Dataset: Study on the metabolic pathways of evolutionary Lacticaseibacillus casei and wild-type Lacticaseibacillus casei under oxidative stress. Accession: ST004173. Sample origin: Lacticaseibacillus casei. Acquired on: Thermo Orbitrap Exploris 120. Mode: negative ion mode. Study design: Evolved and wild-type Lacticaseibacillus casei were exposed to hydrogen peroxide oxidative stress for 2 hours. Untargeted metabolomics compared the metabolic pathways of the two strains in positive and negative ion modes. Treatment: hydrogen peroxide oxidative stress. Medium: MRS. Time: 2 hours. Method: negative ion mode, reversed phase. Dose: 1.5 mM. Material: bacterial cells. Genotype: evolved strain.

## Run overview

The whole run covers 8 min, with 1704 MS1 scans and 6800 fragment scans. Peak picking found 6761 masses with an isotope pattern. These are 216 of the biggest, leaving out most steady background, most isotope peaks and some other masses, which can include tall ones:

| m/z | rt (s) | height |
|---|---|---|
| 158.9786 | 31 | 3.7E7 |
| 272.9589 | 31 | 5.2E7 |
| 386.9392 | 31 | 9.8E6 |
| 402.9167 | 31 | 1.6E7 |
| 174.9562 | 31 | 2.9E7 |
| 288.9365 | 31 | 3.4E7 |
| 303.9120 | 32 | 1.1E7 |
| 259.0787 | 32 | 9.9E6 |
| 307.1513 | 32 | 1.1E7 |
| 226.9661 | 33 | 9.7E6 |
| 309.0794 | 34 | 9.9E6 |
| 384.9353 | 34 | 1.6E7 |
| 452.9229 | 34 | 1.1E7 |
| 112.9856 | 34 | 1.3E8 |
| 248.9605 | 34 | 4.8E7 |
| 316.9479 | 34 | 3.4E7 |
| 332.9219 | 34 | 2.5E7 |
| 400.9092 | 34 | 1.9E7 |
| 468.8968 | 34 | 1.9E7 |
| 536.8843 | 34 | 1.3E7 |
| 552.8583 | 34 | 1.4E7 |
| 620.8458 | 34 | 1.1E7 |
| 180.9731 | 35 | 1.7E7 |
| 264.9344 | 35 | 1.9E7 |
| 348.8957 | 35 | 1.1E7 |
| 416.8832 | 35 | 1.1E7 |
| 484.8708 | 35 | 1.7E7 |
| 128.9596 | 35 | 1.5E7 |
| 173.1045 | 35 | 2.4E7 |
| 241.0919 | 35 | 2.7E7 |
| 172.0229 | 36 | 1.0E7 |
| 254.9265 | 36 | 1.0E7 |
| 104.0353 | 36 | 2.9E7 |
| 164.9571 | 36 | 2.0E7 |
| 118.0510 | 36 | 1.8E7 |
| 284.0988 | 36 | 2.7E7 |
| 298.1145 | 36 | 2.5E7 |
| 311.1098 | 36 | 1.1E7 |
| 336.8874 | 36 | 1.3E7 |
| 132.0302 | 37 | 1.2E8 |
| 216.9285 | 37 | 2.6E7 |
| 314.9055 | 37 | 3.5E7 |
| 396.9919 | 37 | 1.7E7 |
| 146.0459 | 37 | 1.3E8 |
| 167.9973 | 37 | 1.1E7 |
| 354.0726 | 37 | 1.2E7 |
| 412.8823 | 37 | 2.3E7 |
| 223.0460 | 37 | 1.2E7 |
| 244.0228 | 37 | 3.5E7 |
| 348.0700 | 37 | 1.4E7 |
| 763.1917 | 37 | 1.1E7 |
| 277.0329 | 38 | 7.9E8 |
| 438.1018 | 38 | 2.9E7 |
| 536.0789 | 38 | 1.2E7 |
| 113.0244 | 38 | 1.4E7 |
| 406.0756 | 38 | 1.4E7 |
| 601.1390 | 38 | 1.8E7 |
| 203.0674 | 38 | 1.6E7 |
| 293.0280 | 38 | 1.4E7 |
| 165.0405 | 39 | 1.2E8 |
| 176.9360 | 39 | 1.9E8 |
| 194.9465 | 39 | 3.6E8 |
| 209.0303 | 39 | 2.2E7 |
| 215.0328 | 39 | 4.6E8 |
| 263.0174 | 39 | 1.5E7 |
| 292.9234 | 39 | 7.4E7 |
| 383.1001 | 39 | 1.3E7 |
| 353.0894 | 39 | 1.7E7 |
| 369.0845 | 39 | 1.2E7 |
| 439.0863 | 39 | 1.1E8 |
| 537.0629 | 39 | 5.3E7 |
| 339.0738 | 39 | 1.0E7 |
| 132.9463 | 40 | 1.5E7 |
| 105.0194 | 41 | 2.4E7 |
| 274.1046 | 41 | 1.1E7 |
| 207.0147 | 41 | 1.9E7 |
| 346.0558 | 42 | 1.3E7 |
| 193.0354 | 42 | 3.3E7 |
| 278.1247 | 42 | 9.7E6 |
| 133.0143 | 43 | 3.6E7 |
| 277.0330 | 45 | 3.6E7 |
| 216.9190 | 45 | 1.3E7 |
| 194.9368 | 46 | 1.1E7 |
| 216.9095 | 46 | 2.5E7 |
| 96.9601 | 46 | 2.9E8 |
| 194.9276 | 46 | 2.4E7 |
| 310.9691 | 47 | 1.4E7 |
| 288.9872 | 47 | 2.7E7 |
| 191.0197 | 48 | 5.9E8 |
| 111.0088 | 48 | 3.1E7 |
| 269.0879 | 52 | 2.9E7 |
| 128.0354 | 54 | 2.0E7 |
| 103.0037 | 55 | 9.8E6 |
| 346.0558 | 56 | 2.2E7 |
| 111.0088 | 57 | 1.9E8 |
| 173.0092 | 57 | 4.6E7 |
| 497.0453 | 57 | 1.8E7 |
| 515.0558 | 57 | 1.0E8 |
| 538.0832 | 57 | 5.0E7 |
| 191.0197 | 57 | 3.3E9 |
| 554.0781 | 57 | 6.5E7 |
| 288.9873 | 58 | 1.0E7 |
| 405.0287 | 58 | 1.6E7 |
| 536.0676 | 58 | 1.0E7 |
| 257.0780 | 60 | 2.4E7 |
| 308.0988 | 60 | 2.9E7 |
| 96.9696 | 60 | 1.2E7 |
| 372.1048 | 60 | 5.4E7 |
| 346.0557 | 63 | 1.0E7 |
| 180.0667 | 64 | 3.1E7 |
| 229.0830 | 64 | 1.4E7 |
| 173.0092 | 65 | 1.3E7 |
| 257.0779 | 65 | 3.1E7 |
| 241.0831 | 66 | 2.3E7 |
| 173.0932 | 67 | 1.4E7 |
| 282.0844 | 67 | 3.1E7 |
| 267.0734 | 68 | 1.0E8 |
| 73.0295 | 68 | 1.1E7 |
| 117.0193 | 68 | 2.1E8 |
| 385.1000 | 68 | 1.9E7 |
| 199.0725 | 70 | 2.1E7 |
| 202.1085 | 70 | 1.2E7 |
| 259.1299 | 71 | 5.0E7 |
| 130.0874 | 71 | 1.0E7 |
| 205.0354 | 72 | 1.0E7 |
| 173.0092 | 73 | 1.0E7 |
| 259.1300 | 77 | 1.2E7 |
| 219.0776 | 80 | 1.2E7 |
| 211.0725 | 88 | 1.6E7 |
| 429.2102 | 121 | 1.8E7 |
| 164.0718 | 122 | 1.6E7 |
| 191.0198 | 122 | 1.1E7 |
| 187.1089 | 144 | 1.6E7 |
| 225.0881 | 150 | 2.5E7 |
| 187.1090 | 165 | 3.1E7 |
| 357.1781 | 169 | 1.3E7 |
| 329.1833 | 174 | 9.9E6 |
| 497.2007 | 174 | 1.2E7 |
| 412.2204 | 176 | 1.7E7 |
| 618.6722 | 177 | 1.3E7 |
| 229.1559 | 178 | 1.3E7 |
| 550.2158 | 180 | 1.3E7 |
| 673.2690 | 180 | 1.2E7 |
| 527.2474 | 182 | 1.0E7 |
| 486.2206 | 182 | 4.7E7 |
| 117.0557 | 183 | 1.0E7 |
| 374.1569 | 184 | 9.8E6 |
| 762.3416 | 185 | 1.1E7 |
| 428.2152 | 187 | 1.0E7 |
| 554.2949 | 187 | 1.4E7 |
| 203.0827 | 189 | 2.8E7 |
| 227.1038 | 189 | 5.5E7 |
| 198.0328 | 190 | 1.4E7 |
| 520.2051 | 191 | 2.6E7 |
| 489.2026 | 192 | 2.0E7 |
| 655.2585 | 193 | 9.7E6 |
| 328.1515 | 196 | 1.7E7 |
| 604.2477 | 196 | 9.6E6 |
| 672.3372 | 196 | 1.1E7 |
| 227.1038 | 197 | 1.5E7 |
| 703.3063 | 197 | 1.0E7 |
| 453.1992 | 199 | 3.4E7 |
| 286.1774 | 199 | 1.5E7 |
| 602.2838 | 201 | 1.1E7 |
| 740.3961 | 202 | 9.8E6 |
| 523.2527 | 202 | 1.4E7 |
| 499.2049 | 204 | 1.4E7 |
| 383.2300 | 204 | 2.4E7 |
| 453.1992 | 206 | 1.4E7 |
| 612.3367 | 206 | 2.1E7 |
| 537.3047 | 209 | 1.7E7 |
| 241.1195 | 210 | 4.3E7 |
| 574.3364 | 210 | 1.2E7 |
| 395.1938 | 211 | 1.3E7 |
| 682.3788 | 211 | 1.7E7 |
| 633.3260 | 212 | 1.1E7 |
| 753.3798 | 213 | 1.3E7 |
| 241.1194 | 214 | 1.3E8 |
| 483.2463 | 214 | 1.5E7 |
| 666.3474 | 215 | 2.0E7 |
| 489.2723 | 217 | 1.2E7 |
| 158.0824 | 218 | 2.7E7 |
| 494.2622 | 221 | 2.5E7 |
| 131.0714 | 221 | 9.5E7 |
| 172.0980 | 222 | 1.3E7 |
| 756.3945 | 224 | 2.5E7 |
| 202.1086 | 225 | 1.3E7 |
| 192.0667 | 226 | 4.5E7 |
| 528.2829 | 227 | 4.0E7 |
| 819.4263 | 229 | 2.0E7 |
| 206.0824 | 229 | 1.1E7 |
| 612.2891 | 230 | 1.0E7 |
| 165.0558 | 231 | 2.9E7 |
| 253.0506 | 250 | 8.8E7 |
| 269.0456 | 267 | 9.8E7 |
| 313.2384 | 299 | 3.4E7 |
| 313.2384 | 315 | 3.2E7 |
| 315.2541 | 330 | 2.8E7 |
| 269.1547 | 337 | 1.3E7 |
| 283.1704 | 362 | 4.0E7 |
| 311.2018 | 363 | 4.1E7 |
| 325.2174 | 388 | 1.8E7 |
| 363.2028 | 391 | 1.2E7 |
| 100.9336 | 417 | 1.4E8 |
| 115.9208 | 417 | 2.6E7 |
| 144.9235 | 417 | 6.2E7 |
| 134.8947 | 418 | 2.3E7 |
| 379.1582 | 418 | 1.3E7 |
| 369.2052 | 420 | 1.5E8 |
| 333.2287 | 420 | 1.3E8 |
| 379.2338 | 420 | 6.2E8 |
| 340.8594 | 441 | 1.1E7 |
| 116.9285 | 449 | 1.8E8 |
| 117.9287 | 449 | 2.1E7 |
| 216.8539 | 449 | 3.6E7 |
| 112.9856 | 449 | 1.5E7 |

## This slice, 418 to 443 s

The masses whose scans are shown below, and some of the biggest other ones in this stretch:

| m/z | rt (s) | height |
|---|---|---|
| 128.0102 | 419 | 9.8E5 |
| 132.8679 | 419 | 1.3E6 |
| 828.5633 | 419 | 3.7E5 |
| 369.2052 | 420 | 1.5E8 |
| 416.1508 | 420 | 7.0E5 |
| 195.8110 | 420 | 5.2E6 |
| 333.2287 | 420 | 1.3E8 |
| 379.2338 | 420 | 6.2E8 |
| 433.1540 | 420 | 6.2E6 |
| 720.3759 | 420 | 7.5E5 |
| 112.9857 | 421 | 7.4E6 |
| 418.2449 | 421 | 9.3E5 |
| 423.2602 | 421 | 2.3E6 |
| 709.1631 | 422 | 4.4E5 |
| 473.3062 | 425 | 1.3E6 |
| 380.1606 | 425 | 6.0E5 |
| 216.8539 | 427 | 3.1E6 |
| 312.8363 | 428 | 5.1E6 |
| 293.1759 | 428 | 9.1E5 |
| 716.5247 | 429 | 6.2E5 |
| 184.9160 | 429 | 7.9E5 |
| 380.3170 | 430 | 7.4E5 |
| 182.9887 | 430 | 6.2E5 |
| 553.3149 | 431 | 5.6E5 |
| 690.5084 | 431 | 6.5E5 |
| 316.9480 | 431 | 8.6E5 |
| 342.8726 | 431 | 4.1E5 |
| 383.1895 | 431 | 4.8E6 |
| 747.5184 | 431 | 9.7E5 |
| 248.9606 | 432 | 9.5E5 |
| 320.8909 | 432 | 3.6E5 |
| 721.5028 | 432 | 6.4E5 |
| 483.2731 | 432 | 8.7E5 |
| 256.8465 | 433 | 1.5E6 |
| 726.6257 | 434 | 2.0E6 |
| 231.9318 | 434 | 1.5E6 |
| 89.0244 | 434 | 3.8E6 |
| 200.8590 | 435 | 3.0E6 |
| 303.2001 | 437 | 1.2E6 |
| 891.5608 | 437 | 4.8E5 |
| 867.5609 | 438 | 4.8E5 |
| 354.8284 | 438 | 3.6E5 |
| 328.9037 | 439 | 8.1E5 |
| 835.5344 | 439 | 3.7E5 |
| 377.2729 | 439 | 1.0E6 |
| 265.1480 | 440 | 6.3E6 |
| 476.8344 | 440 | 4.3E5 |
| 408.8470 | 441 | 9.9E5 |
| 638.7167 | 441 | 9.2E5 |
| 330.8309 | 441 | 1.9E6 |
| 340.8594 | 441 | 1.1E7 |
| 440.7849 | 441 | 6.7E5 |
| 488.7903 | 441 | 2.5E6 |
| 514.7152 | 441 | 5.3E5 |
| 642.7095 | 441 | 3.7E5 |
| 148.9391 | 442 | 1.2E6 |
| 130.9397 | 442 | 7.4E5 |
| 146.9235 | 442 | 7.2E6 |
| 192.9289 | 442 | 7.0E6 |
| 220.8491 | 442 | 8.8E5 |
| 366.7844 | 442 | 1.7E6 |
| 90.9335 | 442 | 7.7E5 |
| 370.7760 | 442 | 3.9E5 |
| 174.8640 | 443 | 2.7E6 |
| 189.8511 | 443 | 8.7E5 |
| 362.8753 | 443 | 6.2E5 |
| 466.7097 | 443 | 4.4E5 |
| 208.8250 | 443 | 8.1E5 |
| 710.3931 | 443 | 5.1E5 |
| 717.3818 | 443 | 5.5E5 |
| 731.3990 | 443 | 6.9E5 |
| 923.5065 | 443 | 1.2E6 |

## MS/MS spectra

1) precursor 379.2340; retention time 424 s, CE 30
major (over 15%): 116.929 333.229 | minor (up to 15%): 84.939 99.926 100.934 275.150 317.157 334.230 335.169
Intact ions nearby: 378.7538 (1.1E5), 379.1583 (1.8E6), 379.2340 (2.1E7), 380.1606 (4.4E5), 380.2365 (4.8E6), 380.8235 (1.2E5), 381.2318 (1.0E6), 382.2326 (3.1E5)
Neutral losses: CH2O2 to 333.229. The ion is C18H35O8-. A better scan would help confirm this.

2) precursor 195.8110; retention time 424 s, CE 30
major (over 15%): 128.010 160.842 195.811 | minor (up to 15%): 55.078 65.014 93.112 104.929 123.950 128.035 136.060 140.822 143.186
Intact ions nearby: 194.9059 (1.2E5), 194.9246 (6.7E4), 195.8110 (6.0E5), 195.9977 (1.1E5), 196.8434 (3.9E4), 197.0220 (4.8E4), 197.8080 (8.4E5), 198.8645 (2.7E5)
Reads as inorganic or metal-containing ion.

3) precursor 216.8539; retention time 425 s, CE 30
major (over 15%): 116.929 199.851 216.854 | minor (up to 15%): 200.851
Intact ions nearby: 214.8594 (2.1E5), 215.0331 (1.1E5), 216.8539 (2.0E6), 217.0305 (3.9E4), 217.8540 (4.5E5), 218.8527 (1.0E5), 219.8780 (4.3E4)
Reads as inorganic or metal-containing ion.

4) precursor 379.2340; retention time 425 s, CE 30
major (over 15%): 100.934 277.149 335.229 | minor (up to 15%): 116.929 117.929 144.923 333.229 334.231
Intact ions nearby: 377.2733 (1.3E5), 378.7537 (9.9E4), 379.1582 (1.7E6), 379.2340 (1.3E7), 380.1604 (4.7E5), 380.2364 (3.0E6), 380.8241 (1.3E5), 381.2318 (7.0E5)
The ion is C18H35O8-. A better scan would help confirm this. Some main peaks are unassigned, so the spectrum may be mixed.

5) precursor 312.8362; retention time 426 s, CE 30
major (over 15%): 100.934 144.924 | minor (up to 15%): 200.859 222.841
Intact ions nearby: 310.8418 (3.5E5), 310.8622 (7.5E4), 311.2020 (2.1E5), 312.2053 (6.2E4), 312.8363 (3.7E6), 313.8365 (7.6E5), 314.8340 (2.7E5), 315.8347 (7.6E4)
Reads as inorganic or metal-containing ion.

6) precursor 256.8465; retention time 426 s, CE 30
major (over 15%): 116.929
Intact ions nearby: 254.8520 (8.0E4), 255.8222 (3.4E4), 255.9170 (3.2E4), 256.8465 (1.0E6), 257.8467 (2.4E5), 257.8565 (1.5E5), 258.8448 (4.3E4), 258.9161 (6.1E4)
Reads as inorganic or metal-containing ion. A better scan would help confirm this.

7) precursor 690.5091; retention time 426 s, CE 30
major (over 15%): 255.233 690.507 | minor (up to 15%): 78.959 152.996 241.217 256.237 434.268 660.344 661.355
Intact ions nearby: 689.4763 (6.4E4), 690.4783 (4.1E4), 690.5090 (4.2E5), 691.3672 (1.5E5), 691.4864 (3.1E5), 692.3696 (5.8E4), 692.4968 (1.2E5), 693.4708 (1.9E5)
Assigned product ions: 434.268 C21H41NO6P-, 255.233 C16H31O2-, 241.217 C15H29O2-, 152.996 C3H6O5P-. Likely formula C37H74NO8P ([M-H]-, ion C37H73NO8P-). Class: Glycerophospholipids.
Chance of each structure for C37H74NO8P [M-H]-:
LNAPE 16:0/N-16:0, CCCCCCCCCCCCCCCC(=O)NCCOP(=O)(O)OCC(O)COC(=O)CCCCCCCCCCCCCCC, p=22%
CCCCCCCCCCCCCCCC(=O)OCC(COC(=O)CCCCCCCCCCCCCCC)OP(=O)(O)OCCN, p=6%
something else, p=72%

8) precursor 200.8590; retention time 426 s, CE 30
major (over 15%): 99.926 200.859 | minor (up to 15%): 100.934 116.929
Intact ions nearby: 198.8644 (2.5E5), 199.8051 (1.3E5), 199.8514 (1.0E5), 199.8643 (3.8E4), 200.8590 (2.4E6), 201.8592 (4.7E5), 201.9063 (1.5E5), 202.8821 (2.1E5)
Reads as inorganic or metal-containing ion. A better scan would help confirm this.

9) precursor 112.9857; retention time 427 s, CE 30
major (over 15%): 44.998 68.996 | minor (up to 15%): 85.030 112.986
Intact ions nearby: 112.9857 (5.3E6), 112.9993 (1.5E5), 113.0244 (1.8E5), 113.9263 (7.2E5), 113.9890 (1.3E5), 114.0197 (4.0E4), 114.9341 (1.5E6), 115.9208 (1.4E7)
Neutral losses: CO2 to 68.996. Ion formula probably C2F3O2-. Some main peaks are unassigned, so the spectrum may be mixed.

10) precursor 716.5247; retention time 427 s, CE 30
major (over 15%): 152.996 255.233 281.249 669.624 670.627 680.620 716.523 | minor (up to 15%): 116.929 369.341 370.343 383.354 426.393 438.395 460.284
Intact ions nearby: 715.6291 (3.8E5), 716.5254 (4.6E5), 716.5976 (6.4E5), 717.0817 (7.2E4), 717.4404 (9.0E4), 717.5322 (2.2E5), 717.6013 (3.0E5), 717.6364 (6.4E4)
Fragment formulas: 460.284 C23H43NO6P-, 281.249 C18H33O2-, 255.233 C16H31O2-, 152.996 C3H6O5P-. Likely formula C39H76NO8P ([M-H]-, ion C39H75NO8P-). Class: Glycerophospholipids. The spectrum may be mixed.
Chance of each structure for C39H76NO8P [M-H]-:
LNAPE 16:0/N-18:1, CCCCCCCCC=CCCCCCCCC(=O)NCCOP(=O)(O)OCC(O)COC(=O)CCCCCCCCCCCCCCC, p=24%
CCCCCCC=CCCCCCCCCCC(=O)OCC(O)COP(=O)(O)OCCNC(=O)CCCCCCCCCCCCCCC, p=3%
something else, p=73%

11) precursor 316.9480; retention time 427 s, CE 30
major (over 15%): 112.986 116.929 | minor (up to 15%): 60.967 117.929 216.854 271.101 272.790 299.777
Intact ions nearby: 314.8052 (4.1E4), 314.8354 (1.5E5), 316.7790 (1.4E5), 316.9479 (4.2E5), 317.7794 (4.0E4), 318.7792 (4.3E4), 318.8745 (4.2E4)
Reads as inorganic or metal-containing ion.

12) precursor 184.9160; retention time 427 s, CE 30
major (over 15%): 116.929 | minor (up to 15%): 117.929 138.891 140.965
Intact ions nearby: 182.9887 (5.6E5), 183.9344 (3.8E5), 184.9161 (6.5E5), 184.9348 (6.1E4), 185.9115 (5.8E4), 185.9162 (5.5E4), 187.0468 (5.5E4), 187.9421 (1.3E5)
Reads as inorganic or metal-containing ion.

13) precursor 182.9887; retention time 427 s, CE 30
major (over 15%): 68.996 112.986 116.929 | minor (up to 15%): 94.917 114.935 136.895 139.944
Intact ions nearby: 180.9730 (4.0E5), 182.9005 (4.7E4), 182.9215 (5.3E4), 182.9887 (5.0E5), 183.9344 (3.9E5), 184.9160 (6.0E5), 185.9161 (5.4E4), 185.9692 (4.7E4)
Reads as inorganic or metal-containing ion.

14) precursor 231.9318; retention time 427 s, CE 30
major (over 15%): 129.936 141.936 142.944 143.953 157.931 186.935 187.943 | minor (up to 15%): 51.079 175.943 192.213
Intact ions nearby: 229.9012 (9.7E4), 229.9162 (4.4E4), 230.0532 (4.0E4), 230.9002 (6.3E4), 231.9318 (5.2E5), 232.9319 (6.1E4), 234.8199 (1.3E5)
Reads as inorganic or metal-containing ion.

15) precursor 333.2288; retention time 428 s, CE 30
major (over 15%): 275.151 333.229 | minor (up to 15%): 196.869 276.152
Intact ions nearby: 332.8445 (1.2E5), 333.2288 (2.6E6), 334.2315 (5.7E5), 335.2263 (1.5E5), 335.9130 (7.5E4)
Appears at about the same time as scan 1, and together they fit one molecule, C17H34O6, as [M+HCOO]- there and [M-H]- here. The ion is then C17H33O6-.

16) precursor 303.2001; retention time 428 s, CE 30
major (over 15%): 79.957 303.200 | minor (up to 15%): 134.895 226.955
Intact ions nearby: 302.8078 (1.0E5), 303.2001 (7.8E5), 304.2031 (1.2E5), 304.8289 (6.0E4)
Likely formula C16H32O3S ([M-H]-, ion C16H31O3S-). A better scan would help confirm this.

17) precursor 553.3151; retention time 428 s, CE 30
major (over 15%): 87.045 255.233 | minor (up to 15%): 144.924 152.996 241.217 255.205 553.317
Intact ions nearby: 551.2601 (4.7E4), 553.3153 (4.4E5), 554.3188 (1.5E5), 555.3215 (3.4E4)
Fragments: 255.233 C16H31O2-, 87.045 C4H7O2-. Ion formula probably C26H50O10P-.

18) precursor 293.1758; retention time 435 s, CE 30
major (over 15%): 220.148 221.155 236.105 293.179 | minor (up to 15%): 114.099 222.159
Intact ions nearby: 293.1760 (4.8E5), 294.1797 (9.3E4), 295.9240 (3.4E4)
Level 4: C17H25O4-.

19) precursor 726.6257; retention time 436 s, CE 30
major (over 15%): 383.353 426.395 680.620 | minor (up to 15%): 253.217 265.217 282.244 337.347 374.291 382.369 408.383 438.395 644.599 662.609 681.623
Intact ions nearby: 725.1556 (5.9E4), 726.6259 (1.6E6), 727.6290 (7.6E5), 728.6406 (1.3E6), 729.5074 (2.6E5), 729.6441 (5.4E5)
Assigned ions: 680.620 C42H82NO5-, 438.395 C27H52NO3-, 426.395 C26H52NO3-, 383.353 C24H47O3-. The ion is C43H84NO7-. Class: Sphingolipids.

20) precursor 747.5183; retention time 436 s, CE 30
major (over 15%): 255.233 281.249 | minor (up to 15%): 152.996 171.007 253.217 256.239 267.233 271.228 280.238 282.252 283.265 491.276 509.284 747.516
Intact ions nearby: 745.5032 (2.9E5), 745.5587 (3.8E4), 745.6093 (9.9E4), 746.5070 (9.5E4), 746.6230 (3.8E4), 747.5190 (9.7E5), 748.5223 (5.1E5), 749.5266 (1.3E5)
Peaks explained: 281.249 C18H33O2-, 255.233 C16H31O2-, 253.217 C16H29O2-, 152.996 C3H6O5P-. Lipid: PG 16:0_18:1 (C40H77O10P, [M-H]-). Chain lengths come from the fragments; sn-positions and double-bond positions are open.

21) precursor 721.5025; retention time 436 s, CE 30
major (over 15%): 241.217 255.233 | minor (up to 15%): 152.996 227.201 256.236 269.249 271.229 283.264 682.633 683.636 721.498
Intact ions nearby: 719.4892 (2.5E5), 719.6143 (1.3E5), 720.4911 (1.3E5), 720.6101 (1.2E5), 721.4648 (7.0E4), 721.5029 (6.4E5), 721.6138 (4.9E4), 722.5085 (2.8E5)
Level 3: PG 16:0_16:0 | C38H75O10P | [M-H]-. Branching and the place of the chain on the backbone are not determined.

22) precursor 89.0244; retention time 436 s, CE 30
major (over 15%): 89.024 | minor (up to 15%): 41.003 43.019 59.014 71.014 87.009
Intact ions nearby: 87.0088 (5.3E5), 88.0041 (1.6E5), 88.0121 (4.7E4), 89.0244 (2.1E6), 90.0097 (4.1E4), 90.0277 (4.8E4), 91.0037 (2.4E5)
Assigned product ions: 71.014 C3H3O2-, 59.014 C2H3O2-, 43.019 C2H3O-, 41.003 C2HO-. The ion is C3H5O3-.

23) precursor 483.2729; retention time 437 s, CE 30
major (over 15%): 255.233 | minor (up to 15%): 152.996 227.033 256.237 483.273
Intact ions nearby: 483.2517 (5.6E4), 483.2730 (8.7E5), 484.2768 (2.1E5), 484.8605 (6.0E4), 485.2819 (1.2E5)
Assigned ions: 255.233 C16H31O2-, 152.996 C3H6O5P-. Lipid: LPG 16:0 (C22H45O9P, [M-H]-). The spectrum gives chain length, not branching or attachment site.

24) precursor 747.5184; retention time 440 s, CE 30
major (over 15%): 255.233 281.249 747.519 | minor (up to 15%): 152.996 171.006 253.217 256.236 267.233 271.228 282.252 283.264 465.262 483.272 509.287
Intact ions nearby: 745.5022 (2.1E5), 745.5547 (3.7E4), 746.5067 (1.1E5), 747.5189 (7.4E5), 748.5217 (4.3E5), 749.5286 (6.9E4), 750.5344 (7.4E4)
Fragment formulas: 283.264 C18H35O2-, 281.249 C18H33O2-, 271.228 C16H31O3-, 255.233 C16H31O2-, 253.217 C16H29O2-, 152.996 C3H6O5P-. Fragments are those of a phosphatidylglycerol (or its isomer BMP). Mass fits PG 16:0_18:1, C40H77O10P, as [M-H]-.

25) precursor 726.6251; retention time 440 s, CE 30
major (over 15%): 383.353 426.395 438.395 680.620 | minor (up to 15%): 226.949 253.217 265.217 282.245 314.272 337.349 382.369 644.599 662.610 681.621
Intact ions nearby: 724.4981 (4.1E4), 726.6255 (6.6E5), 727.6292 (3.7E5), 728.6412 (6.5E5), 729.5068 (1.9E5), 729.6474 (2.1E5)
Peaks explained: 680.620 C42H82NO5-, 438.395 C27H52NO3-, 426.395 C26H52NO3-, 383.353 C24H47O3-, 265.217 C17H29O2-. The ion is C43H84NO7-. Class: Sphingolipids.

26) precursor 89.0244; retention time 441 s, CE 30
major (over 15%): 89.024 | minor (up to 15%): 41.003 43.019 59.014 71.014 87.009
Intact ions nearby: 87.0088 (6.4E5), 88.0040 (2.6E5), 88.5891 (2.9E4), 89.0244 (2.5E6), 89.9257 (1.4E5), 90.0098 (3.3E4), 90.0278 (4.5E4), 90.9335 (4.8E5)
Assigned product ions: 71.014 C3H3O2-, 59.014 C2H3O2-, 43.019 C2H3O-, 41.003 C2HO-. The ion is C3H5O3-.

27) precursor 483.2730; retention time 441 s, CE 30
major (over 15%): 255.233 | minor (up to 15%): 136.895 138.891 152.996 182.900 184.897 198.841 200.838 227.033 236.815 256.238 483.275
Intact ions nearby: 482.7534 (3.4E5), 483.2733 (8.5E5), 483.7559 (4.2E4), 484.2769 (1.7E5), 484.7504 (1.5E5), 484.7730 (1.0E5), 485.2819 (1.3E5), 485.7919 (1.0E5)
Assigned product ions: 255.233 C16H31O2-, 152.996 C3H6O5P-. LPG 16:0, C22H45O9P, [M-H]-; lysophosphatidylglycerol by its class-specific fragments. The spectrum gives chain length, not branching or attachment site.

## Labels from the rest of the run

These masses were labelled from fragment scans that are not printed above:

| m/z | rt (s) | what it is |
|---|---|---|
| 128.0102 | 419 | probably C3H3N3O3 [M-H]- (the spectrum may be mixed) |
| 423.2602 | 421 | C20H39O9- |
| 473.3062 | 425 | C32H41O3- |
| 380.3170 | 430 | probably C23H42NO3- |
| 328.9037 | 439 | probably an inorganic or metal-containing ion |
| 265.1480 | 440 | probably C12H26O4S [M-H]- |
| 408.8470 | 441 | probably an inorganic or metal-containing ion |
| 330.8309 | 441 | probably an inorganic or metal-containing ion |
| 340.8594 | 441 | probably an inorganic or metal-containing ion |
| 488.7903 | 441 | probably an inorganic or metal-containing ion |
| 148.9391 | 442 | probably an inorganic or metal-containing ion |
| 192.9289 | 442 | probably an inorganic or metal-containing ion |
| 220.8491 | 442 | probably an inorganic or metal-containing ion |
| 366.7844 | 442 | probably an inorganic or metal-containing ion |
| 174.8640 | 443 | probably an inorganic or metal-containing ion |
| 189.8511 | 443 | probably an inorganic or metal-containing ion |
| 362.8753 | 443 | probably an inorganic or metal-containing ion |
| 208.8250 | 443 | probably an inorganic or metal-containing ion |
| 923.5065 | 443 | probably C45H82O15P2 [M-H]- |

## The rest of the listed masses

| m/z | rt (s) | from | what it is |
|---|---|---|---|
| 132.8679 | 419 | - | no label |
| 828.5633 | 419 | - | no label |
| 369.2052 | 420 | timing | probably [M+Cl]- of the molecule that gives 379.2338 (C17H34O6) |
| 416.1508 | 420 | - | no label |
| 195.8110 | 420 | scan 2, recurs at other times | probably an inorganic or metal-containing ion (perhaps background, or a peak's tail) |
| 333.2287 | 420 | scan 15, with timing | probably [M-H]- of the molecule that gives 379.2338 (C17H34O6) |
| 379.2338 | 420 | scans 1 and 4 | probably C18H35O8-, which with 333.2287 and 369.2052 fits [M+HCOO]- of C17H34O6 |
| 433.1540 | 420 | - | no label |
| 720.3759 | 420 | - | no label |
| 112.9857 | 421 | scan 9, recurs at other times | tentatively C2F3O2- (the spectrum may be mixed) (perhaps background, or a peak's tail) |
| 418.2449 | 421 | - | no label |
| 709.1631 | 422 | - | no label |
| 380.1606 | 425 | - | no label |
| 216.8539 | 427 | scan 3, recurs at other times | probably an inorganic or metal-containing ion (perhaps background, or a peak's tail) |
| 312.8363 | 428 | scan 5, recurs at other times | probably an inorganic or metal-containing ion (perhaps background, or a peak's tail) |
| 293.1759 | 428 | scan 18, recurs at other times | C17H25O4- (perhaps background, or a peak's tail) |
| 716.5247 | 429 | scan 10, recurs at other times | probably C39H76NO8P [M-H]- (the spectrum may be mixed) (perhaps background, or a peak's tail) |
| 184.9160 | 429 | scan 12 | probably an inorganic or metal-containing ion |
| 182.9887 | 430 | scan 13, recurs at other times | probably an inorganic or metal-containing ion (perhaps background, or a peak's tail) |
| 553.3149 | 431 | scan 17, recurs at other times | tentatively C26H50O10P- (perhaps background, or a peak's tail) |
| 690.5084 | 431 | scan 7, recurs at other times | probably C37H74NO8P [M-H]- (perhaps background, or a peak's tail) |
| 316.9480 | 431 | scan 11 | probably an inorganic or metal-containing ion |
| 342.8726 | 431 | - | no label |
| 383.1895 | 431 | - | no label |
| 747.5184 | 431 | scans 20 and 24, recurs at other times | PG 16:0_18:1 or its isomer BMP, C40H77O10P [M-H]- (perhaps background, or a peak's tail) |
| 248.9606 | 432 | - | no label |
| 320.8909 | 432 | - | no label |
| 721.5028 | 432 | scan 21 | PG 16:0_16:0 or its isomer BMP, C38H75O10P [M-H]- |
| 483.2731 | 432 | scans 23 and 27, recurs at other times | LPG 16:0, C22H45O9P [M-H]- (perhaps background, or a peak's tail) |
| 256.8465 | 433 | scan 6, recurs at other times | probably an inorganic or metal-containing ion (perhaps background, or a peak's tail) |
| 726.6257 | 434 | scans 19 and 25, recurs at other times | C43H84NO7- (perhaps background, or a peak's tail) |
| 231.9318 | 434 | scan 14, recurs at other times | probably an inorganic or metal-containing ion (perhaps background, or a peak's tail) |
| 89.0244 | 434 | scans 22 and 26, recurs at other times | C3H5O3- (perhaps background, or a peak's tail) |
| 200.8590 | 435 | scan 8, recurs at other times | probably an inorganic or metal-containing ion (perhaps background, or a peak's tail) |
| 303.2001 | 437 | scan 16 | probably C16H32O3S [M-H]- |
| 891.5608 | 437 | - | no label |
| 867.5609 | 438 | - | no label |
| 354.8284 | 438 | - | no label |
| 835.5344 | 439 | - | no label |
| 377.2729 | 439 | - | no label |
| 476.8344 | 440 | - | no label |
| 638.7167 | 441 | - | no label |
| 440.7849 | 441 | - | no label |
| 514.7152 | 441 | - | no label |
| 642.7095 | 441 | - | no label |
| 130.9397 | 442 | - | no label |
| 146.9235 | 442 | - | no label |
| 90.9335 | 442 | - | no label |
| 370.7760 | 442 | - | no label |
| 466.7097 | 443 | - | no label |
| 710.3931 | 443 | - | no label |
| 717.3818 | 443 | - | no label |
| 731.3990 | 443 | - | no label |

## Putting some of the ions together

- At 420 s, 3 masses probably come from one molecule, C17H34O6: 379.2338 [M+HCOO]-, 333.2287 [M-H]- and 369.2052 [M+Cl]-.